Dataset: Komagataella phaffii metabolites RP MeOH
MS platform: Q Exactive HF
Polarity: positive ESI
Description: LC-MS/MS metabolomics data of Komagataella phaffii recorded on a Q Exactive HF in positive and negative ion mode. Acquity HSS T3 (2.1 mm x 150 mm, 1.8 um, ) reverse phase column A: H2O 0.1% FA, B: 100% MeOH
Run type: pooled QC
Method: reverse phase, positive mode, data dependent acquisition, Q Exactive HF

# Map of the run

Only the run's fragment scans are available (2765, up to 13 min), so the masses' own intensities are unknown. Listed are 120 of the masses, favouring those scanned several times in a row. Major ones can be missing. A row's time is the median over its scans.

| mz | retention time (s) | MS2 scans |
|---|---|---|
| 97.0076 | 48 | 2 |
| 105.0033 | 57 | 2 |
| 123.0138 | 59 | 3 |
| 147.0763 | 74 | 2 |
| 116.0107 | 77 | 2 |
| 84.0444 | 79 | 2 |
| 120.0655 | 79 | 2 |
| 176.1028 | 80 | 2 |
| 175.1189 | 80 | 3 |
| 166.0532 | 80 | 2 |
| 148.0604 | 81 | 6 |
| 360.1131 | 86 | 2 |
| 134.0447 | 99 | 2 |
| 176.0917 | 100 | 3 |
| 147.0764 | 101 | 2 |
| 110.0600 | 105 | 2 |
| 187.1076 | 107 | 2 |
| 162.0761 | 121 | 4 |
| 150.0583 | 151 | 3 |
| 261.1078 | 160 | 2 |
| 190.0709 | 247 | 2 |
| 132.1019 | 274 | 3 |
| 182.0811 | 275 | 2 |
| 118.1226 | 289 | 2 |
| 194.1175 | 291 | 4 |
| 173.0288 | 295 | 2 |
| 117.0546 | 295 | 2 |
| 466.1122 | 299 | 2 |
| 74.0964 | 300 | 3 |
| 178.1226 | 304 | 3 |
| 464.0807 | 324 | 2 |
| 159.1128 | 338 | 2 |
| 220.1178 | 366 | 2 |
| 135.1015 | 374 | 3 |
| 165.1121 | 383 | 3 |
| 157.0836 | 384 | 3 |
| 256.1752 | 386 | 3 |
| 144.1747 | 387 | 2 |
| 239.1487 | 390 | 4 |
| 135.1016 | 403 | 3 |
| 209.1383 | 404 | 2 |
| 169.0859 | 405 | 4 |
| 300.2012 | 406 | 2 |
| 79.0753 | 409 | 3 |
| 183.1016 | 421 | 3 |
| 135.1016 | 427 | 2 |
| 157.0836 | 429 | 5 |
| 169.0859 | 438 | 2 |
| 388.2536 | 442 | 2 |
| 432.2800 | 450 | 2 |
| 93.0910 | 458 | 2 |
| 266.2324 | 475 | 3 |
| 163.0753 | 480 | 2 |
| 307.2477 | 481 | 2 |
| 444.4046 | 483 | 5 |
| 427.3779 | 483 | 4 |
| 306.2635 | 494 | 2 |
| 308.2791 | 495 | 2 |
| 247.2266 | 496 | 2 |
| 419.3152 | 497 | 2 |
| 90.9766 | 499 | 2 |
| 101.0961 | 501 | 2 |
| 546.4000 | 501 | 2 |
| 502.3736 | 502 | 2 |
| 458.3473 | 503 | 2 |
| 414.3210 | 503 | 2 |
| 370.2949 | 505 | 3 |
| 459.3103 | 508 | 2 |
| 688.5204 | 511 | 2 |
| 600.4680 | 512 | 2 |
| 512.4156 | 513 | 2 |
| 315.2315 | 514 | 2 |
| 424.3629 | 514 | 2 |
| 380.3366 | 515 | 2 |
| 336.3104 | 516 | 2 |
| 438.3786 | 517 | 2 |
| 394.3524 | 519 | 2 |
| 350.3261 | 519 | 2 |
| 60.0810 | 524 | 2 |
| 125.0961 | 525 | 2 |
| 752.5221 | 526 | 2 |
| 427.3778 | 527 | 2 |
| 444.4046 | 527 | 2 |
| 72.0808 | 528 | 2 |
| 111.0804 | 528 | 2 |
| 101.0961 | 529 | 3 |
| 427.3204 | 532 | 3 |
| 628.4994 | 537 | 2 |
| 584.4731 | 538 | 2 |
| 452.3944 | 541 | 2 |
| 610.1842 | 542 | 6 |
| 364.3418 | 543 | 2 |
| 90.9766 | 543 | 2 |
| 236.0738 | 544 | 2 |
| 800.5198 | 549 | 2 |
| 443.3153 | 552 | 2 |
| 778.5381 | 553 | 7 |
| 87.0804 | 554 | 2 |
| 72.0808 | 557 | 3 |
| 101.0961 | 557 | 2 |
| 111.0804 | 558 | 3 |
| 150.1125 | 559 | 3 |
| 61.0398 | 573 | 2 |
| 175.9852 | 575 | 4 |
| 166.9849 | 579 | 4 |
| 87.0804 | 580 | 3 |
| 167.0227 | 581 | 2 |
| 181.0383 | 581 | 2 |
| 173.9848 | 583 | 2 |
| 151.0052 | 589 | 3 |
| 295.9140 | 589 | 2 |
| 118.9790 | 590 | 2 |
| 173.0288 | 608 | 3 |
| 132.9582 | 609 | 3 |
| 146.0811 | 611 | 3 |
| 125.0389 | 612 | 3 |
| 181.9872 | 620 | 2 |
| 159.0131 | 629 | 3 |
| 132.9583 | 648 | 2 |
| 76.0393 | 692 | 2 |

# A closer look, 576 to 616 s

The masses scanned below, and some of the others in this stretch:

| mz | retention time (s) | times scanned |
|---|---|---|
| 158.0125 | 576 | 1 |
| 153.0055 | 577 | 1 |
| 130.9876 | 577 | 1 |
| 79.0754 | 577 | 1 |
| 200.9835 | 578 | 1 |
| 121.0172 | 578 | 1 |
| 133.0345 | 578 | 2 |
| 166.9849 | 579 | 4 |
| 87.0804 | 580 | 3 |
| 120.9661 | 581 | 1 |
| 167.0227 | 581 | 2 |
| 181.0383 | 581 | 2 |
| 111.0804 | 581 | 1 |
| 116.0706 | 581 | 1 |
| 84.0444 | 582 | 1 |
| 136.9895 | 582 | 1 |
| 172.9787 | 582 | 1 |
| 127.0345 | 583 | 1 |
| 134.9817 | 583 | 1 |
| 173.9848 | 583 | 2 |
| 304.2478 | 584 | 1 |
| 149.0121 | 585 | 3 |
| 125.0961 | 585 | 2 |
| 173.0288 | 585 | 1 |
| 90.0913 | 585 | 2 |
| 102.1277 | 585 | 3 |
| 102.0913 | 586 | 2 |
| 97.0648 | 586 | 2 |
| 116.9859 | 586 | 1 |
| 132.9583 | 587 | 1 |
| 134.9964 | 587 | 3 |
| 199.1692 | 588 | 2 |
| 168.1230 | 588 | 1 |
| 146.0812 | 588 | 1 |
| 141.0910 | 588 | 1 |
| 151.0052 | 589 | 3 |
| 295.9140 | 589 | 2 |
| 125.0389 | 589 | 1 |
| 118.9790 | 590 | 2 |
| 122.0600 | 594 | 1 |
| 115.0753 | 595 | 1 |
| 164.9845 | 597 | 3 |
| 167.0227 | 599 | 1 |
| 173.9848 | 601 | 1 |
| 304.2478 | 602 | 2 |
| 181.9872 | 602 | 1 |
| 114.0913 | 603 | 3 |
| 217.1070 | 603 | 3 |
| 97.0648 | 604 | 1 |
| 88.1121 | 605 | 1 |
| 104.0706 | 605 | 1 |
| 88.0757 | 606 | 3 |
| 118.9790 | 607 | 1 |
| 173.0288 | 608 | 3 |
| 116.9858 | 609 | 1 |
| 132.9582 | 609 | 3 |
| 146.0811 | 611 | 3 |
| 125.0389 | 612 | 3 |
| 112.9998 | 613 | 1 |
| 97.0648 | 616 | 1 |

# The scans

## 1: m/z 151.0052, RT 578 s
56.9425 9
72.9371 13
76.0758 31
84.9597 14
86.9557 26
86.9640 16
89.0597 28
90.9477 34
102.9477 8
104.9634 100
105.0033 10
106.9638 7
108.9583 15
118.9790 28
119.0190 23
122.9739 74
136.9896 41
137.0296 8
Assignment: Likely inorganic or metal-containing ion. Confidence 0.80.

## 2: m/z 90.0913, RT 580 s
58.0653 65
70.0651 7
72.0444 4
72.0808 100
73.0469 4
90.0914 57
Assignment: Precursor loses H2O to 72.0808, CH4O to 58.0653. [M+H]+ of C4H11NO; best candidate, uncertain: Dimethylethanolamine, CN(C)CCO. Confidence 0.51. Likely class: Organonitrogen compounds.
Chance of each structure for C4H11NO [M+H]+:
Dimethylethanolamine, CN(C)CCO, p=0.51
2-(ethylamino)ethanol, CCNCCO, p=0.05
N-methylpropan-1-amine oxide, CCC[NH+](C)[O-], p=0.03
something else, p=0.41

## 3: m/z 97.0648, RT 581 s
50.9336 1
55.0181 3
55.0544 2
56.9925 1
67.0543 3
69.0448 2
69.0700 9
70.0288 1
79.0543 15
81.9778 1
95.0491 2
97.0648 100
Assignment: Ion formula C6H9O+; adduct and structure open. Confidence 1.00. Likely class: Organooxygen compounds.

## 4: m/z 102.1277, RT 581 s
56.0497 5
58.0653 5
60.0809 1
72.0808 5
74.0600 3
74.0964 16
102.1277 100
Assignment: Precursor loses C2H4 to 74.0964. Likely Triethylamine, CCN(CC)CC (C6H15N, [M+H]+). Confidence 0.77. Likely class: Organonitrogen compounds.
Chance of each structure for C6H15N [M+H]+:
Triethylamine, CCN(CC)CC, p=0.77
something else, p=0.23

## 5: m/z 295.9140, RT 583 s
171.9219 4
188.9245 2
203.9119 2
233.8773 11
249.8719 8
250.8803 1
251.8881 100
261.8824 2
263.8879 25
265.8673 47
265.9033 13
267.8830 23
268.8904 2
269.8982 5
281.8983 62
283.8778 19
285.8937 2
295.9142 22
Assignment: Likely inorganic or metal-containing ion. Confidence 0.80.

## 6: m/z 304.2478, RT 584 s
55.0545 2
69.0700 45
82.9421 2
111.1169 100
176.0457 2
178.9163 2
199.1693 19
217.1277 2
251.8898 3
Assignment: [M+NH4]+ of C16H30O4; best candidate, uncertain: 2,2,4-Trimethyl-1,3-pentadienol diisobutyrate, CC(C)C(=O)OCC(C)(C)C(OC(=O)C(C)C)C(C)C. Confidence 0.54. Likely class: Carboxylic acids and derivatives.
Chance of each structure for C16H30O4 [M+NH4]+:
2,2,4-Trimethyl-1,3-pentadienol diisobutyrate, CC(C)C(=O)OCC(C)(C)C(OC(=O)C(C)C)C(C)C, p=0.54
(3-butanoyloxy-2,2,4-trimethylpentyl) butanoate, CCCC(=O)OCC(C)(C)C(OC(=O)CCC)C(C)C, p=0.04
something else, p=0.42

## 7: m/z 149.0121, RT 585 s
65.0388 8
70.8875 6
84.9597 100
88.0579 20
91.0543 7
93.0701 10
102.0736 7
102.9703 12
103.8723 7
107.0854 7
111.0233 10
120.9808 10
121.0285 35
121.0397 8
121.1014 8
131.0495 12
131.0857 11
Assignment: Likely inorganic or metal-containing ion. A better scan would help confirm this. Confidence 0.78.

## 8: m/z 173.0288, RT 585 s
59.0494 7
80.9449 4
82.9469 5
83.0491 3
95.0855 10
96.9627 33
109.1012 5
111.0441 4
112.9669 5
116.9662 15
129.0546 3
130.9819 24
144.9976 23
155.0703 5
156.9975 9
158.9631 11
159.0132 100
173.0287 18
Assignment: Likely magnesium adduct ion: MgC4H6N4ONa+. A better scan would help confirm this. Confidence 0.82.

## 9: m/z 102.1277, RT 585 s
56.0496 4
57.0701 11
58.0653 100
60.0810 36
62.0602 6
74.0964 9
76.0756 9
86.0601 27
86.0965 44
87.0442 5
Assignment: Ion formula C6H16N+; adduct and structure open. Confidence 0.97.

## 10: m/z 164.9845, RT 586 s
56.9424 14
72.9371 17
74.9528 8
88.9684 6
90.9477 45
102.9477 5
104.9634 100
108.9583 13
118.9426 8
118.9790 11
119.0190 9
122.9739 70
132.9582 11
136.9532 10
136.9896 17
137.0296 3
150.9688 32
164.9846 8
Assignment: Likely inorganic or metal-containing ion. Confidence 0.80.

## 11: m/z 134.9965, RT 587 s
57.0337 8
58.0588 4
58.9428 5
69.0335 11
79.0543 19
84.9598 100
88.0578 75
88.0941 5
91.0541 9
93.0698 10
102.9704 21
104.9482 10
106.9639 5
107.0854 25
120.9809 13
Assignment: Likely inorganic or metal-containing ion. A better scan would help confirm this. Confidence 0.78.

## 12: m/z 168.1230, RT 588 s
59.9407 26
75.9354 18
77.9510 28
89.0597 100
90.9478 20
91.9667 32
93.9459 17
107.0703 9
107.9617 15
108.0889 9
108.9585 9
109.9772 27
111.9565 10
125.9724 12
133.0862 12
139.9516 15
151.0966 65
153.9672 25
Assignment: Precursor loses NH3 to 151.0966, H2O + NH3 to 133.0862. Ion C6H18NO4+, likely [M+NH4]+ of C6H14O4; structure open. Much of the strong signal is not assigned to this ion.

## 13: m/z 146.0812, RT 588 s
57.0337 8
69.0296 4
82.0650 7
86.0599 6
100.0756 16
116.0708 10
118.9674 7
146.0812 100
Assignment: Ion C6H12NO3+, likely [M+H]+ of C6H11NO3; structure open. Confidence 0.95.

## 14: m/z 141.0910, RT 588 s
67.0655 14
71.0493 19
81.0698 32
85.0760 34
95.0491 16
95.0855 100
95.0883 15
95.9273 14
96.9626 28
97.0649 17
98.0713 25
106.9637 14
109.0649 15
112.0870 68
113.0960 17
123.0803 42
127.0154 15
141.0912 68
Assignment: Ion formula C8H13O2+; adduct and structure open. Confidence 0.99.
Chance of each structure for C8H12O2 [M+H]+:
2,2,4,4-Tetramethylcyclobutanedione, CC1(C)C(=O)C(C)(C)C1=O, p=0.29
3,3-dimethyl-4-propan-2-ylideneoxetan-2-one, CC(C)=C1OC(=O)C1(C)C, p=0.06
something else, p=0.65

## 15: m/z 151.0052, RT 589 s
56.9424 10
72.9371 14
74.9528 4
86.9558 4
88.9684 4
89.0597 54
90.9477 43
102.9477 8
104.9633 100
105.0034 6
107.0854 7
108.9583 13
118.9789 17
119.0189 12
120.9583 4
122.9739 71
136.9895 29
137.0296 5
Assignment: Likely inorganic or metal-containing ion. Confidence 0.80.

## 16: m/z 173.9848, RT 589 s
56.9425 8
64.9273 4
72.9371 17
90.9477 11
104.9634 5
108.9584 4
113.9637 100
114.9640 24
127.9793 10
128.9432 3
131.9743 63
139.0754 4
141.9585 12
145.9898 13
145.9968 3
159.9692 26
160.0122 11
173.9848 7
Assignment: Likely inorganic or metal-containing ion. Confidence 0.80.

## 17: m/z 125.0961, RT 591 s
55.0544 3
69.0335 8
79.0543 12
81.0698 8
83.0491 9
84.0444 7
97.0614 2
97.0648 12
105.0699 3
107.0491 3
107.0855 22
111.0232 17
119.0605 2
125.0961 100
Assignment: Ion formula C8H13O+; adduct and structure open. Confidence 1.00.

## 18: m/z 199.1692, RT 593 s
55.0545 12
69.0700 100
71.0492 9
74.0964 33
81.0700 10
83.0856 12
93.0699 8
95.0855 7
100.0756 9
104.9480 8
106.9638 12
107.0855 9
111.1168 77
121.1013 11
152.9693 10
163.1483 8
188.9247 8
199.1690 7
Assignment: Ion formula C12H23O2+; adduct and structure open. Possibly formed in the source. Confidence 1.00.

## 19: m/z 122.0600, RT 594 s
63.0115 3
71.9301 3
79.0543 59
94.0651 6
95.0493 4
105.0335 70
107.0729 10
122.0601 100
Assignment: Ion formula C7H8NO+; adduct and structure open. Confidence 1.00. Likely class: Benzene and substituted derivatives.

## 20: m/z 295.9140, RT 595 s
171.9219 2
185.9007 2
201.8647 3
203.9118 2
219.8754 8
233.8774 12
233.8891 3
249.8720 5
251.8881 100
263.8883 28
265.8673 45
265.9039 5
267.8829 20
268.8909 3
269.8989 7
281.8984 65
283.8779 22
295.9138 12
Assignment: Likely inorganic or metal-containing ion. Confidence 0.80.

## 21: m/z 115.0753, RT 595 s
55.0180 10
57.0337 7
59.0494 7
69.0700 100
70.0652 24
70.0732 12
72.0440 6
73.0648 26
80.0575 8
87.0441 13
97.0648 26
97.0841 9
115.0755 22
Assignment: C6H11O2+ fits the precursor's mass; [M+H]+ of C6H10O2. Structure not assigned.

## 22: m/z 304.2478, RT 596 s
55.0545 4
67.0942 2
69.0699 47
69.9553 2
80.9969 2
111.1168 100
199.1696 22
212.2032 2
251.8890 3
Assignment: Ion formula C16H34NO4+; adduct and structure open. Confidence 1.00. Likely class: Carboxylic acids and derivatives.

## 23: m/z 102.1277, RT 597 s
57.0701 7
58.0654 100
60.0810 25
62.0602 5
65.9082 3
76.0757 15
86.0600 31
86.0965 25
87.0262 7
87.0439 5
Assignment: Ion formula C6H16N+; adduct and structure open. Confidence 0.97.

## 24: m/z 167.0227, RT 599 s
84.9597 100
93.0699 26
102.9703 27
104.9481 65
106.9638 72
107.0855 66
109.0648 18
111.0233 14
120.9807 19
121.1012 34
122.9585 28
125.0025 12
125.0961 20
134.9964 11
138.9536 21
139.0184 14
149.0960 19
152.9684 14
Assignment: Likely inorganic or metal-containing ion. Confidence 0.80.

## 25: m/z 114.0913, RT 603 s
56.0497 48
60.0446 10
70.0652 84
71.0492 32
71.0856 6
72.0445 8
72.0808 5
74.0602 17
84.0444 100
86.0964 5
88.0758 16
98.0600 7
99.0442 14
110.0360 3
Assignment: Ion formula C6H12NO+; adduct and structure open. Confidence 1.00.

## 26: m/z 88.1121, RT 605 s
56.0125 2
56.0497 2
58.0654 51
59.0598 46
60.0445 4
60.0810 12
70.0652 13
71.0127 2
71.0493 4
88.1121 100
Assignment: Ion C5H14N+, likely [M+H]+ of C5H13N; structure open. Confidence 0.98. Likely class: Organonitrogen compounds.
Chance of each structure for C5H13N [M+H]+:
Pentylamine, CCCCCN, p=0.11
N,N-Diethylmethylamine, CCN(C)CC, p=0.07
Isoamylamine, CC(C)CCN, p=0.07
N-ethylpropan-1-amine, CCCNCC, p=0.05
N-ethylpropan-2-amine, CCNC(C)C, p=0.05
something else, p=0.65

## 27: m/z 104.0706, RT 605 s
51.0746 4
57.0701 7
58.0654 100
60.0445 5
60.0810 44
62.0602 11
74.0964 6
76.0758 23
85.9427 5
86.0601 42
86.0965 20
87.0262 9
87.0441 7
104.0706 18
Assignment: Ion C4H10NO2+, likely [M+H]+ of C4H9NO2; structure open. Confidence 0.73.

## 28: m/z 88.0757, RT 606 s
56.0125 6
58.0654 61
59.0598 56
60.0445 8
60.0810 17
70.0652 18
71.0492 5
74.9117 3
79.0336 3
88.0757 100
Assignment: Ion C4H10NO+, likely [M+H]+ of C4H9NO; structure open. Confidence 0.99.
Chance of each structure for C4H9NO [M+H]+:
Butyramide, CCCC(N)=O, p=0.14
Isobutyramide, CC(C)C(N)=O, p=0.06
Morpholine, C1COCCN1, p=0.05
3-ethylaziridin-2-ol, CCC1NC1O, p=0.04
something else, p=0.71

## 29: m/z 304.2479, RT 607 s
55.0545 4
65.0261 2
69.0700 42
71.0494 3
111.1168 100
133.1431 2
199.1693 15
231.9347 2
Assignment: Ion formula C16H34NO4+; adduct and structure open. Confidence 1.00.

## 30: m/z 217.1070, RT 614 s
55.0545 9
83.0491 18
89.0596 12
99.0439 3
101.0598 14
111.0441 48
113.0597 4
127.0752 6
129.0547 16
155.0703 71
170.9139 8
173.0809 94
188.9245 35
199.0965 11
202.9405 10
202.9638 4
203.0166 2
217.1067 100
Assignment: Ion formula C10H17O5+; adduct and structure open. Confidence 0.99.

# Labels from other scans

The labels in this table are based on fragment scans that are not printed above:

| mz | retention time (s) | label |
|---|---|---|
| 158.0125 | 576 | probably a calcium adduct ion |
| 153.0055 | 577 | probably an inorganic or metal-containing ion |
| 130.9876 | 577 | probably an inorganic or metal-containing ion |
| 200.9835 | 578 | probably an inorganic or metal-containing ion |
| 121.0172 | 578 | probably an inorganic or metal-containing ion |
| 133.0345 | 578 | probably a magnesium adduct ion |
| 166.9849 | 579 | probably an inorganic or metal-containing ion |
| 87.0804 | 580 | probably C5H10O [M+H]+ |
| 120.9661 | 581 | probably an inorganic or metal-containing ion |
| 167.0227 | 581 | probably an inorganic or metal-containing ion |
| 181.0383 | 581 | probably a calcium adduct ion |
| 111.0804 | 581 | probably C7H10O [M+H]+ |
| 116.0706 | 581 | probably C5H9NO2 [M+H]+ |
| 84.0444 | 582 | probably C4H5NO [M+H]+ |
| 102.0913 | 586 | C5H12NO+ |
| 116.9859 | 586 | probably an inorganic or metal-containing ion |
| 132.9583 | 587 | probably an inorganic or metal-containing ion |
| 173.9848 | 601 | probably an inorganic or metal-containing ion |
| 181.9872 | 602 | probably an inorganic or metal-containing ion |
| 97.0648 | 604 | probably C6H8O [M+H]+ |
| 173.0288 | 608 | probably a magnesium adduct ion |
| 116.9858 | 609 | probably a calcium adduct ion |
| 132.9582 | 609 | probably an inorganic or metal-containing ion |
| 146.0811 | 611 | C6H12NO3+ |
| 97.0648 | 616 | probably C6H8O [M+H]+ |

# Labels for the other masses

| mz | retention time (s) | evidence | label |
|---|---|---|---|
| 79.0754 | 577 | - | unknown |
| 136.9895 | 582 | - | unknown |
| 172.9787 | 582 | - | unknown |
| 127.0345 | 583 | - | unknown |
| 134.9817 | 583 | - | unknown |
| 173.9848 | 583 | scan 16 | probably an inorganic or metal-containing ion |
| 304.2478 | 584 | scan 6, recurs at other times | tentatively 2,2,4-Trimethyl-1,3-pentadienol diisobutyrate, C16H30O4 [M+NH4]+, usually a lab contaminant (perhaps background, or a peak's tail) |
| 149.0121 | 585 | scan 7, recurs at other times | probably an inorganic or metal-containing ion (perhaps background, or a peak's tail) |
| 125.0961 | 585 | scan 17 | C8H13O+ |
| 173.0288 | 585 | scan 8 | probably a magnesium adduct ion |
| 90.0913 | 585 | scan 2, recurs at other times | tentatively Dimethylethanolamine, C4H11NO [M+H]+ (perhaps background, or a peak's tail) |
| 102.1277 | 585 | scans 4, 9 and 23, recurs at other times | likely Triethylamine, C6H15N [M+H]+, usually a lab contaminant (perhaps background, or a peak's tail) |
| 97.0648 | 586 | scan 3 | C6H9O+ |
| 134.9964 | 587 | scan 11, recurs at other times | probably an inorganic or metal-containing ion (perhaps background, or a peak's tail) |
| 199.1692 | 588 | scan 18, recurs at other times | C12H23O2+ (perhaps background, or a peak's tail) |
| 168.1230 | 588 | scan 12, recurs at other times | probably C6H14O4 [M+NH4]+ (the spectrum may be mixed) (perhaps background, or a peak's tail) |
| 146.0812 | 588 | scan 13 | probably C6H11NO3 [M+H]+ |
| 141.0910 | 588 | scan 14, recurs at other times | C8H13O2+ (perhaps background, or a peak's tail) |
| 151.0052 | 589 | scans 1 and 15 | probably an inorganic or metal-containing ion |
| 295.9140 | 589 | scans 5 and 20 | probably an inorganic or metal-containing ion |
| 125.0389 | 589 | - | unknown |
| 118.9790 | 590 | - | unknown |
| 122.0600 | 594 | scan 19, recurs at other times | C7H8NO+ (perhaps background, or a peak's tail) |
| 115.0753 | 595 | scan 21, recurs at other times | probably C6H10O2 [M+H]+ (perhaps background, or a peak's tail) |
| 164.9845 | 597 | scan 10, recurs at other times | probably an inorganic or metal-containing ion (perhaps background, or a peak's tail) |
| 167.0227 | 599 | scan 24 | probably an inorganic or metal-containing ion |
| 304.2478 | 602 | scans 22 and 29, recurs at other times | C16H34NO4+ (perhaps background, or a peak's tail) |
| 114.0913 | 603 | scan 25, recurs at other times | C6H12NO+ (perhaps background, or a peak's tail) |
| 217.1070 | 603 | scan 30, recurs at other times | C10H17O5+ (perhaps background, or a peak's tail) |
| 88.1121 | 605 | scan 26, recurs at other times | probably C5H13N [M+H]+ (perhaps background, or a peak's tail) |
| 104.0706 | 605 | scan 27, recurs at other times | probably C4H9NO2 [M+H]+ (perhaps background, or a peak's tail) |
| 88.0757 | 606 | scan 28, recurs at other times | probably C4H9NO [M+H]+ (perhaps background, or a peak's tail) |
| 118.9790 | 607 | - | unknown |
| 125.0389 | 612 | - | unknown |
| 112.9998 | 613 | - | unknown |